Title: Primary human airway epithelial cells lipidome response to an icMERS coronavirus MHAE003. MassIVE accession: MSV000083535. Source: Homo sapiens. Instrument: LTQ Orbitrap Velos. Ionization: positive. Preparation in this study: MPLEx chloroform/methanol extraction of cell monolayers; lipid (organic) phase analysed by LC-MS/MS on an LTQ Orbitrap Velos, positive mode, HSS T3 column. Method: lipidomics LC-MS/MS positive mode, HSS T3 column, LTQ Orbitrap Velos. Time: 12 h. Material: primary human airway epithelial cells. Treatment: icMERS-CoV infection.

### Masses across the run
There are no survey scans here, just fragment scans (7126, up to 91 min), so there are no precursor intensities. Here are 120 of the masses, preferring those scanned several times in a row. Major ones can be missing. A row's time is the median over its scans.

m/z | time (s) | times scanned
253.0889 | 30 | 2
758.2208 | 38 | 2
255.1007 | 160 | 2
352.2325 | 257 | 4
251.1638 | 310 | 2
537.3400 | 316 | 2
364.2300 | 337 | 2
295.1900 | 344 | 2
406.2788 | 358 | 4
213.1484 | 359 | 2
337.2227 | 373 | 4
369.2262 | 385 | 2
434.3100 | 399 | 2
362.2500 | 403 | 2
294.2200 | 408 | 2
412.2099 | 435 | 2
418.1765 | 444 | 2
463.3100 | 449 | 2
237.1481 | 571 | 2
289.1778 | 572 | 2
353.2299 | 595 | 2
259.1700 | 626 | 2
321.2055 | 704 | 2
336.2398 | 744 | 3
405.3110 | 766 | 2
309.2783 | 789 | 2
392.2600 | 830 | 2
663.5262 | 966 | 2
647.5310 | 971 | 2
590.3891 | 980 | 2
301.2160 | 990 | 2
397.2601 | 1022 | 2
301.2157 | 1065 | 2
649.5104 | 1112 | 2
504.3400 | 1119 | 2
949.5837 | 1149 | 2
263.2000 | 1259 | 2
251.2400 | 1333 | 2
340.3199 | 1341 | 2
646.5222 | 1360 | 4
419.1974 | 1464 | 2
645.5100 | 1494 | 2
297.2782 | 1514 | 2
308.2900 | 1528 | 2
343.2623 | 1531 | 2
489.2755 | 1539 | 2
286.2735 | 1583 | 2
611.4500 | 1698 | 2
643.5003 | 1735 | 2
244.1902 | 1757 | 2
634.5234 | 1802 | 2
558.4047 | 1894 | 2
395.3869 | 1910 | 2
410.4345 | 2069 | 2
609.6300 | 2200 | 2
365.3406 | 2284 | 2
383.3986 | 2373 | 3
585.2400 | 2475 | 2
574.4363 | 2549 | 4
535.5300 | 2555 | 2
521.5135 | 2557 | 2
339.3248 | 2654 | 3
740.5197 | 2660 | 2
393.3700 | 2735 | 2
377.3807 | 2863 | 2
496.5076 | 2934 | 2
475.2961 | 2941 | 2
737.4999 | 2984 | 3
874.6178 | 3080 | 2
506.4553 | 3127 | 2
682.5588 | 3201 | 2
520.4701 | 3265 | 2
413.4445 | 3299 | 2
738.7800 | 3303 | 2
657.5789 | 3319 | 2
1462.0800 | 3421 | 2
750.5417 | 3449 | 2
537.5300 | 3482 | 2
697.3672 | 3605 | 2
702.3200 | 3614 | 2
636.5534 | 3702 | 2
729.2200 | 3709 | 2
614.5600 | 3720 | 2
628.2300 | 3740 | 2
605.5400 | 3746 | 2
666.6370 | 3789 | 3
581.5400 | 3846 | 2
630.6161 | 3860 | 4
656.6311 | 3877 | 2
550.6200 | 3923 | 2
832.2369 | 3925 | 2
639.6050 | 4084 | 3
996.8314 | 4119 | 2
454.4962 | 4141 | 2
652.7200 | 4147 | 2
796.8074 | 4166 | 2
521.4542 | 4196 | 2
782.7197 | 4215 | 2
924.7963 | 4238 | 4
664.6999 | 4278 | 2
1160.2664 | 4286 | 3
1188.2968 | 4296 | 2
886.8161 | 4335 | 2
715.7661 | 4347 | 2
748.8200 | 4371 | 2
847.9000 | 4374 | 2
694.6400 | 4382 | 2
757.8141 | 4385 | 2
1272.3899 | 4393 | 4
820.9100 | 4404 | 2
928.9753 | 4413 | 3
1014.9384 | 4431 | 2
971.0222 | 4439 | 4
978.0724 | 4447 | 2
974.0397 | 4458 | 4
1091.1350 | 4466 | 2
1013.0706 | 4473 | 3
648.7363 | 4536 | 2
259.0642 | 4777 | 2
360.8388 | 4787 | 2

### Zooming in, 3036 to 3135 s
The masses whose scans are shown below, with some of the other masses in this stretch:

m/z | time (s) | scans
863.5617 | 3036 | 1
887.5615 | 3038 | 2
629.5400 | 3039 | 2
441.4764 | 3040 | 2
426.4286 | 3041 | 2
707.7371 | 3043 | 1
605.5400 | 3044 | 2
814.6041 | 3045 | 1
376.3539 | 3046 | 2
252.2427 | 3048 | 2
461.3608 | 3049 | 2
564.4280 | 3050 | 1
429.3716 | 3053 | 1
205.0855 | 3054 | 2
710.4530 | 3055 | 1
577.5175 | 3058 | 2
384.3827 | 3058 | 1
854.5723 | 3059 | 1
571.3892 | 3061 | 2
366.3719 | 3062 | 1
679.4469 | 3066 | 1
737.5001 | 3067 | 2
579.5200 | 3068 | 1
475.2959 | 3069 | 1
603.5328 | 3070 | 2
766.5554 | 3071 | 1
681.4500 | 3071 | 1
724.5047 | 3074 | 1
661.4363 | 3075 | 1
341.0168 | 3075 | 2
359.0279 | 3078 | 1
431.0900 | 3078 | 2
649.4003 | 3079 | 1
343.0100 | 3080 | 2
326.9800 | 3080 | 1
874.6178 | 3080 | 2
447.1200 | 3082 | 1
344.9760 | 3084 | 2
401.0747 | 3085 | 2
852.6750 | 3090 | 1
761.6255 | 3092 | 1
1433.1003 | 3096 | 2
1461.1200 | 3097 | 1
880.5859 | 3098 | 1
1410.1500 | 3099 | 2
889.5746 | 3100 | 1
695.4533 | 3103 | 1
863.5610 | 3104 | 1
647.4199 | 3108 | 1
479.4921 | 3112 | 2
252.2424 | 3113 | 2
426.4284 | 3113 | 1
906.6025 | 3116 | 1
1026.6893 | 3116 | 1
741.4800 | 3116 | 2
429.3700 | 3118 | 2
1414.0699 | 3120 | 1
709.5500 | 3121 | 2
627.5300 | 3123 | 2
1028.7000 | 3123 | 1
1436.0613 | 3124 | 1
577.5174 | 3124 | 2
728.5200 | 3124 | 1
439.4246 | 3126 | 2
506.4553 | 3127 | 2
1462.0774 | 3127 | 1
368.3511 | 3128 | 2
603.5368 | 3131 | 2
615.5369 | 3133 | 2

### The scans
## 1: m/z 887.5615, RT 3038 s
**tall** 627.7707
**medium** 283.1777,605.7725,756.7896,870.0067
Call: Tentative composition C45H85NaO13P+. A better scan would help confirm this. Some main peaks are unassigned, so the spectrum may be mixed.

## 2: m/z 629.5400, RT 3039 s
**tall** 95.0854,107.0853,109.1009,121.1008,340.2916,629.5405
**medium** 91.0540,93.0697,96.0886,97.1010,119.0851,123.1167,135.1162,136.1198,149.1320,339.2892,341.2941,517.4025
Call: Tentative composition C41H71O4+.

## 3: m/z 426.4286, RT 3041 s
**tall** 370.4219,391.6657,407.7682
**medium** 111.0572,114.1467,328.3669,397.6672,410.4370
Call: The ion is C27H56NO2+. A better scan would help confirm this. Some main peaks are unassigned, so the spectrum may be mixed.

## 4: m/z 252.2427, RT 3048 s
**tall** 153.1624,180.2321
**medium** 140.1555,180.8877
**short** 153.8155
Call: The ion is C15H30N3+. A better scan would help confirm this. Some main peaks are unassigned, so the spectrum may be mixed.

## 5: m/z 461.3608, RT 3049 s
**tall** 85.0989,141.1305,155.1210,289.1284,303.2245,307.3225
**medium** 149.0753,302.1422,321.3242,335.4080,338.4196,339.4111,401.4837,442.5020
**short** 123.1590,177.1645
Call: The ion is C29H49O4+. A better scan would help confirm this. Some main peaks are unassigned, so the spectrum may be mixed.

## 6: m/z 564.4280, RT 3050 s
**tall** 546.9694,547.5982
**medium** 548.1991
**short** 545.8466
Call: Tentative composition C30H62NO6S+. A better scan would help confirm this. Some main peaks are unassigned, so the spectrum may be mixed.

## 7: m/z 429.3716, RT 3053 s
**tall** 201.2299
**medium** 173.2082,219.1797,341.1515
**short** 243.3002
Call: Tentative composition C29H49O2+. A better scan would help confirm this.

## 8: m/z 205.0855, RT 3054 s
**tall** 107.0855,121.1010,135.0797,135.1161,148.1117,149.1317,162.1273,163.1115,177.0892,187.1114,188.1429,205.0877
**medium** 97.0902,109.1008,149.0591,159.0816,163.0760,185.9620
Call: Tentative composition C12H13O3+. The call may need more than this one scan.

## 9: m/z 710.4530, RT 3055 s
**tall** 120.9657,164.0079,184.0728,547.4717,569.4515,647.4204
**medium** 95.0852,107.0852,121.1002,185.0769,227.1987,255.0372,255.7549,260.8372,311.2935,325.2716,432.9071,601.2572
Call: Fragments with one fitting formula: 107.0852 C8H11+, 95.0852 C7H11+.

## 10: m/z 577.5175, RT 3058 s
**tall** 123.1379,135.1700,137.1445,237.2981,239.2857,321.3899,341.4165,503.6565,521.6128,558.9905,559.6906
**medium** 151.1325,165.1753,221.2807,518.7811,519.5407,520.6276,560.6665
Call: The ion is C37H69O4+. A better scan would help confirm this.

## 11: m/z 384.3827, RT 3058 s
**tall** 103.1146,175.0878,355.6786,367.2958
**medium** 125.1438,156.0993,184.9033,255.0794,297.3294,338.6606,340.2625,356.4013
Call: The ion is C24H50NO2+. Some main peaks are unassigned, so the spectrum may be mixed.

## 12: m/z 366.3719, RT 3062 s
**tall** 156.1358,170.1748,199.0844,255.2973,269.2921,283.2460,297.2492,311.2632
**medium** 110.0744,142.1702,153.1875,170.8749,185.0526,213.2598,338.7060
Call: Tentative composition C24H48NO+. A better scan would help confirm this. Some main peaks are unassigned, so the spectrum may be mixed.

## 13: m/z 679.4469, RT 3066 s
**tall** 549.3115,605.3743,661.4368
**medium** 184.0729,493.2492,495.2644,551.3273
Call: Candidate ion formulas, none certain: C42H64O5P+, score 0.26. Precursor loses H2O to 661.4368.

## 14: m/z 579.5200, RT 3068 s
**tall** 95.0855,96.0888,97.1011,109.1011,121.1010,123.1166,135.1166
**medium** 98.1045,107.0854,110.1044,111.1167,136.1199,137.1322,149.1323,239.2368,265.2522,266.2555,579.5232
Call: Fragments with one fitting formula: 149.1323 C11H17+, 137.1322 C10H17+, 135.1166 C10H15+, 123.1166 C9H15+, 121.1010 C9H13+, 111.1167 C8H15+, 109.1011 C8H13+, 107.0854 C8H11+, 97.1011 C7H13+, 95.0855 C7H11+.

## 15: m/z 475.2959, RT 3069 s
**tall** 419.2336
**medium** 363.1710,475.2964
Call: Likely bis(2,4-ditert-butylphenyl) hydrogen phosphate, CC(C)(C)c1ccc(OP(=O)(O)Oc2ccc(C(C)(C)C)cc2C(C)(C)C)c(C(C)(C)C)c1 (C28H43O4P, [M+H]+). Estimated probability 0.70.
Chance of each structure for C28H43O4P [M+H]+: bis(2,4-ditert-butylphenyl) hydrogen phosphate, CC(C)(C)c1ccc(OP(=O)(O)Oc2ccc(C(C)(C)C)cc2C(C)(C)C)c(C(C)(C)C)c1 (0.70); not listed (0.30)
Peaks: 363.1710 C20H28O4P+ (loss of C8H16); 419.2336 C24H36O4P+ (loss of C4H8); 475.2964 C28H44O4P+ precursor

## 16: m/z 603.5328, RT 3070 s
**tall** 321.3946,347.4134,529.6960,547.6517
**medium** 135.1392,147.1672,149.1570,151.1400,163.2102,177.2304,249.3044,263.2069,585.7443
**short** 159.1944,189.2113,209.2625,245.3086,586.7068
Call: Tentative composition C39H71O4+.

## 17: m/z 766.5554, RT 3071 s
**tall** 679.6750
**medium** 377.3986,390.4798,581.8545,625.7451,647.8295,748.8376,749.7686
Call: Tentative composition C40H81NO10P+. Some main peaks are unassigned, so the spectrum may be mixed.

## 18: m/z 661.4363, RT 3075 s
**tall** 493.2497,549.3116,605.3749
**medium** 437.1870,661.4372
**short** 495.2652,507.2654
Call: Candidate ion formulas, none certain: C42H62O4P+, score 0.29. Precursor loses C4H8 to 605.3749.

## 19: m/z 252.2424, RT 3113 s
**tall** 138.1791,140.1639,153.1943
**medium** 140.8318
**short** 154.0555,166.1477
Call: The ion is C15H30N3+. A better scan would help confirm this. Some main peaks are unassigned, so the spectrum may be mixed.

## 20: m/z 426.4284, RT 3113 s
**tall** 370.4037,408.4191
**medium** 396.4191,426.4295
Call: Likely formula C27H55NO2 ([M+H]+, ion C27H56NO2+). Estimated probability 0.89.
Peaks: 370.4037 C24H52NO+ (loss of C3H4O); 396.4191 C26H54NO+ (loss of CH2O); 408.4191 C27H54NO+ (loss of H2O); 426.4295 C27H56NO2+ precursor

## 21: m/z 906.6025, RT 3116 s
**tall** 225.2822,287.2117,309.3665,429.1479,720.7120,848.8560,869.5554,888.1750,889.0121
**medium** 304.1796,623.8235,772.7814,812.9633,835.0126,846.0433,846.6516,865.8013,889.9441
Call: Tentative composition C47H89NO13P+. Some main peaks are unassigned, so the spectrum may be mixed.

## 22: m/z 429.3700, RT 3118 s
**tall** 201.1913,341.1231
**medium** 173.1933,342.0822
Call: Likely siloxane background ion. A better scan would help confirm this. Estimated probability 0.93.

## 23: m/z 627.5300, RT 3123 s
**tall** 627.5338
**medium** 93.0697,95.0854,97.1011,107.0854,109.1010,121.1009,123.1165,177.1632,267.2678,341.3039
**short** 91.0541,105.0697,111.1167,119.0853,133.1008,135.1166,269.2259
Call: Tentative composition C41H71O4+. Estimated probability 0.77.
Peaks: 91.0541 C7H7+; 93.0697 C7H9+; 95.0854 C7H11+; 97.1011 C7H13+; 105.0697 C8H9+; 107.0854 C8H11+; 109.1010 C8H13+; 111.1167 C8H15+; 119.0853 C9H11+; 121.1009 C9H13+; 123.1165 C9H15+; 133.1008 C10H13+; 135.1166 C10H15+; 177.1632 C13H21+; 267.2678 C18H35O+; 269.2259 C20H29+; 341.3039 C21H41O3+; 627.5338 C41H71O4+ precursor

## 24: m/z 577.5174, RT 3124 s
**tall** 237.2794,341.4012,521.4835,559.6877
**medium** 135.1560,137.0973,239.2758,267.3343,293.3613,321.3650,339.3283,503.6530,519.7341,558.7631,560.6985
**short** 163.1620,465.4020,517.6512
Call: The ion is C37H69O4+. A better scan would help confirm this.

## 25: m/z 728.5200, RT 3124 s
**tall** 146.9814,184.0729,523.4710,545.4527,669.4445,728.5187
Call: Likely formula C38H76NO8P ([M+Na]+, ion C38H76NNaO8P+). Estimated probability 0.90. Class: Glycerophospholipids.
Peaks: 146.9814 C2H5NaO4P+; 669.4445 C35H67NaO8P+ (loss of C3H9N); 728.5187 C38H76NNaO8P+ precursor

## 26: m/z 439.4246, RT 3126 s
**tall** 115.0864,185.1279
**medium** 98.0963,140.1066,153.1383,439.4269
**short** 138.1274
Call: Candidate ion formulas, none certain: C27H55N2O2+, score 0.73. If right, neutral C27H54N2O2, [M+H]+. If C27H55N2O2+: fragments: 185.1279 C9H17N2O2+, 153.1383 C9H17N2+, 140.1066 C8H14NO+, 138.1274 C9H16N+, 115.0864 C5H11N2O+, 98.0963 C6H12N+.

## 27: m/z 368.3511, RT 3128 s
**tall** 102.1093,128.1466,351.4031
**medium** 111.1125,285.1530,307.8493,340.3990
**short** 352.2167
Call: Tentative composition C23H46NO2+. A better scan would help confirm this. Some main peaks are unassigned, so the spectrum may be mixed.

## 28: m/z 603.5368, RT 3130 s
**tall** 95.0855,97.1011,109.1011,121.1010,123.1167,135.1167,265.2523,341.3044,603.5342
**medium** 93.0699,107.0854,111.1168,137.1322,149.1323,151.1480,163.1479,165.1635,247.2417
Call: Likely formula C39H72O5 ([M+H-H2O]+, ion C39H71O4+). Estimated probability 0.89. Class: Glycerolipids.
Peaks: 93.0699 C7H9+; 95.0855 C7H11+; 97.1011 C7H13+; 107.0854 C8H11+; 109.1011 C8H13+; 111.1168 C8H15+; 121.1010 C9H13+; 123.1167 C9H15+; 135.1167 C10H15+; 137.1322 C10H17+; 149.1323 C11H17+; 151.1480 C11H19+; 163.1479 C12H19+; 165.1635 C12H21+; 247.2417 C18H31+; 265.2523 C18H33O+; 341.3044 C21H41O3+; 603.5342 C39H71O4+ precursor

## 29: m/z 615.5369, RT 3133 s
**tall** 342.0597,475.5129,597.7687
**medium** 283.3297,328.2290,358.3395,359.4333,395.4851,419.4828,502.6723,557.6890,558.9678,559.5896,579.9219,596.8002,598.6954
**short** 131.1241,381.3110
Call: Tentative composition C40H71O4+. A better scan would help confirm this.

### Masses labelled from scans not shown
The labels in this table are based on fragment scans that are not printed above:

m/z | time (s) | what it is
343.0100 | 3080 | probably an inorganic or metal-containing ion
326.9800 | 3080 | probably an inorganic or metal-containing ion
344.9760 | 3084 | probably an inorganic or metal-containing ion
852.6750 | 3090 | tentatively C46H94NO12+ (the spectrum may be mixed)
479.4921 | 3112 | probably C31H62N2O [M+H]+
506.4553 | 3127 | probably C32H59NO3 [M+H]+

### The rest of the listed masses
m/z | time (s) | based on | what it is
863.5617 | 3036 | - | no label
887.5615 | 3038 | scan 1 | tentatively C45H85NaO13P+ (the spectrum may be mixed)
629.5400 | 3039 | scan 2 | perhaps an isotope peak of C41H71O4+
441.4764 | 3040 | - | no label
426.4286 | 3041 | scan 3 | probably C27H56NO2+ (the spectrum may be mixed)
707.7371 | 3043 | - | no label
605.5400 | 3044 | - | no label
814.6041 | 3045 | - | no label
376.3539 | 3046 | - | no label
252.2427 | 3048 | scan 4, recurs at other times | probably C15H30N3+ (the spectrum may be mixed) (perhaps background, or a peak's tail)
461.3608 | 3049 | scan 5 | probably C29H49O4+ (the spectrum may be mixed)
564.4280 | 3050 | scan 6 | tentatively C30H62NO6S+ (the spectrum may be mixed)
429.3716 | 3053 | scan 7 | tentatively C29H49O2+
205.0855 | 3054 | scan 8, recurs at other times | tentatively C12H13O3+ (perhaps background, or a peak's tail)
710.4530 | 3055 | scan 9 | no label
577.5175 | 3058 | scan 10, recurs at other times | probably C37H69O4+ (perhaps background, or a peak's tail)
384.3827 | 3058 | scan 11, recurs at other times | probably C24H50NO2+ (the spectrum may be mixed) (perhaps background, or a peak's tail)
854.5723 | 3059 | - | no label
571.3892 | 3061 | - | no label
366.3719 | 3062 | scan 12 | tentatively C24H48NO+ (the spectrum may be mixed)
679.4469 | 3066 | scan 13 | no label
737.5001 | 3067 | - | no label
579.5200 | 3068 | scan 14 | no label
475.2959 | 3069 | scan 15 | likely bis(2,4-ditert-butylphenyl) hydrogen phosphate, C28H43O4P [M+H]+, usually a lab contaminant
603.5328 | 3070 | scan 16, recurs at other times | tentatively C39H71O4+ (perhaps background, or a peak's tail)
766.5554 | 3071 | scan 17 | tentatively C40H81NO10P+ (the spectrum may be mixed)
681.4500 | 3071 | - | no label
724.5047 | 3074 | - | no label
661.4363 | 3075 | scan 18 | no label
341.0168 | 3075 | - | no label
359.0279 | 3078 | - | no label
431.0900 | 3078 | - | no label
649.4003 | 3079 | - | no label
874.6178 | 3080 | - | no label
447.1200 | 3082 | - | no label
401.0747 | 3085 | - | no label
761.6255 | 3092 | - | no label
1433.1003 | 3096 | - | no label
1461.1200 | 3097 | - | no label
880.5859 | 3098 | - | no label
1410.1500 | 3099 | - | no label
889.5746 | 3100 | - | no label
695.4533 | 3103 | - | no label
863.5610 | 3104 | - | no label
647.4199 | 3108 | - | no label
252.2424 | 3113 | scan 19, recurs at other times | probably C15H30N3+ (the spectrum may be mixed) (perhaps background, or a peak's tail)
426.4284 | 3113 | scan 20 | probably C27H55NO2 [M+H]+
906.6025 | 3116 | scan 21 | tentatively C47H89NO13P+ (the spectrum may be mixed)
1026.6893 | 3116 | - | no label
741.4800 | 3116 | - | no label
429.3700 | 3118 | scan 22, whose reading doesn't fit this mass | no label
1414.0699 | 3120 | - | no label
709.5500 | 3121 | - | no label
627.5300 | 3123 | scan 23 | tentatively C41H71O4+
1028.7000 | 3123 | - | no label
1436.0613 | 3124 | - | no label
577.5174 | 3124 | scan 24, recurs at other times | probably C37H69O4+ (perhaps background, or a peak's tail)
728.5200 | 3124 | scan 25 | probably C38H76NO8P [M+Na]+
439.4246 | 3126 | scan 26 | no label
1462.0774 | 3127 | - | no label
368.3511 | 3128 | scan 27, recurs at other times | tentatively C23H46NO2+ (the spectrum may be mixed) (perhaps background, or a peak's tail)
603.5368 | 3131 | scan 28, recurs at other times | probably C39H72O5 [M+H-H2O]+ (perhaps background, or a peak's tail)
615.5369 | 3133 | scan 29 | tentatively C40H71O4+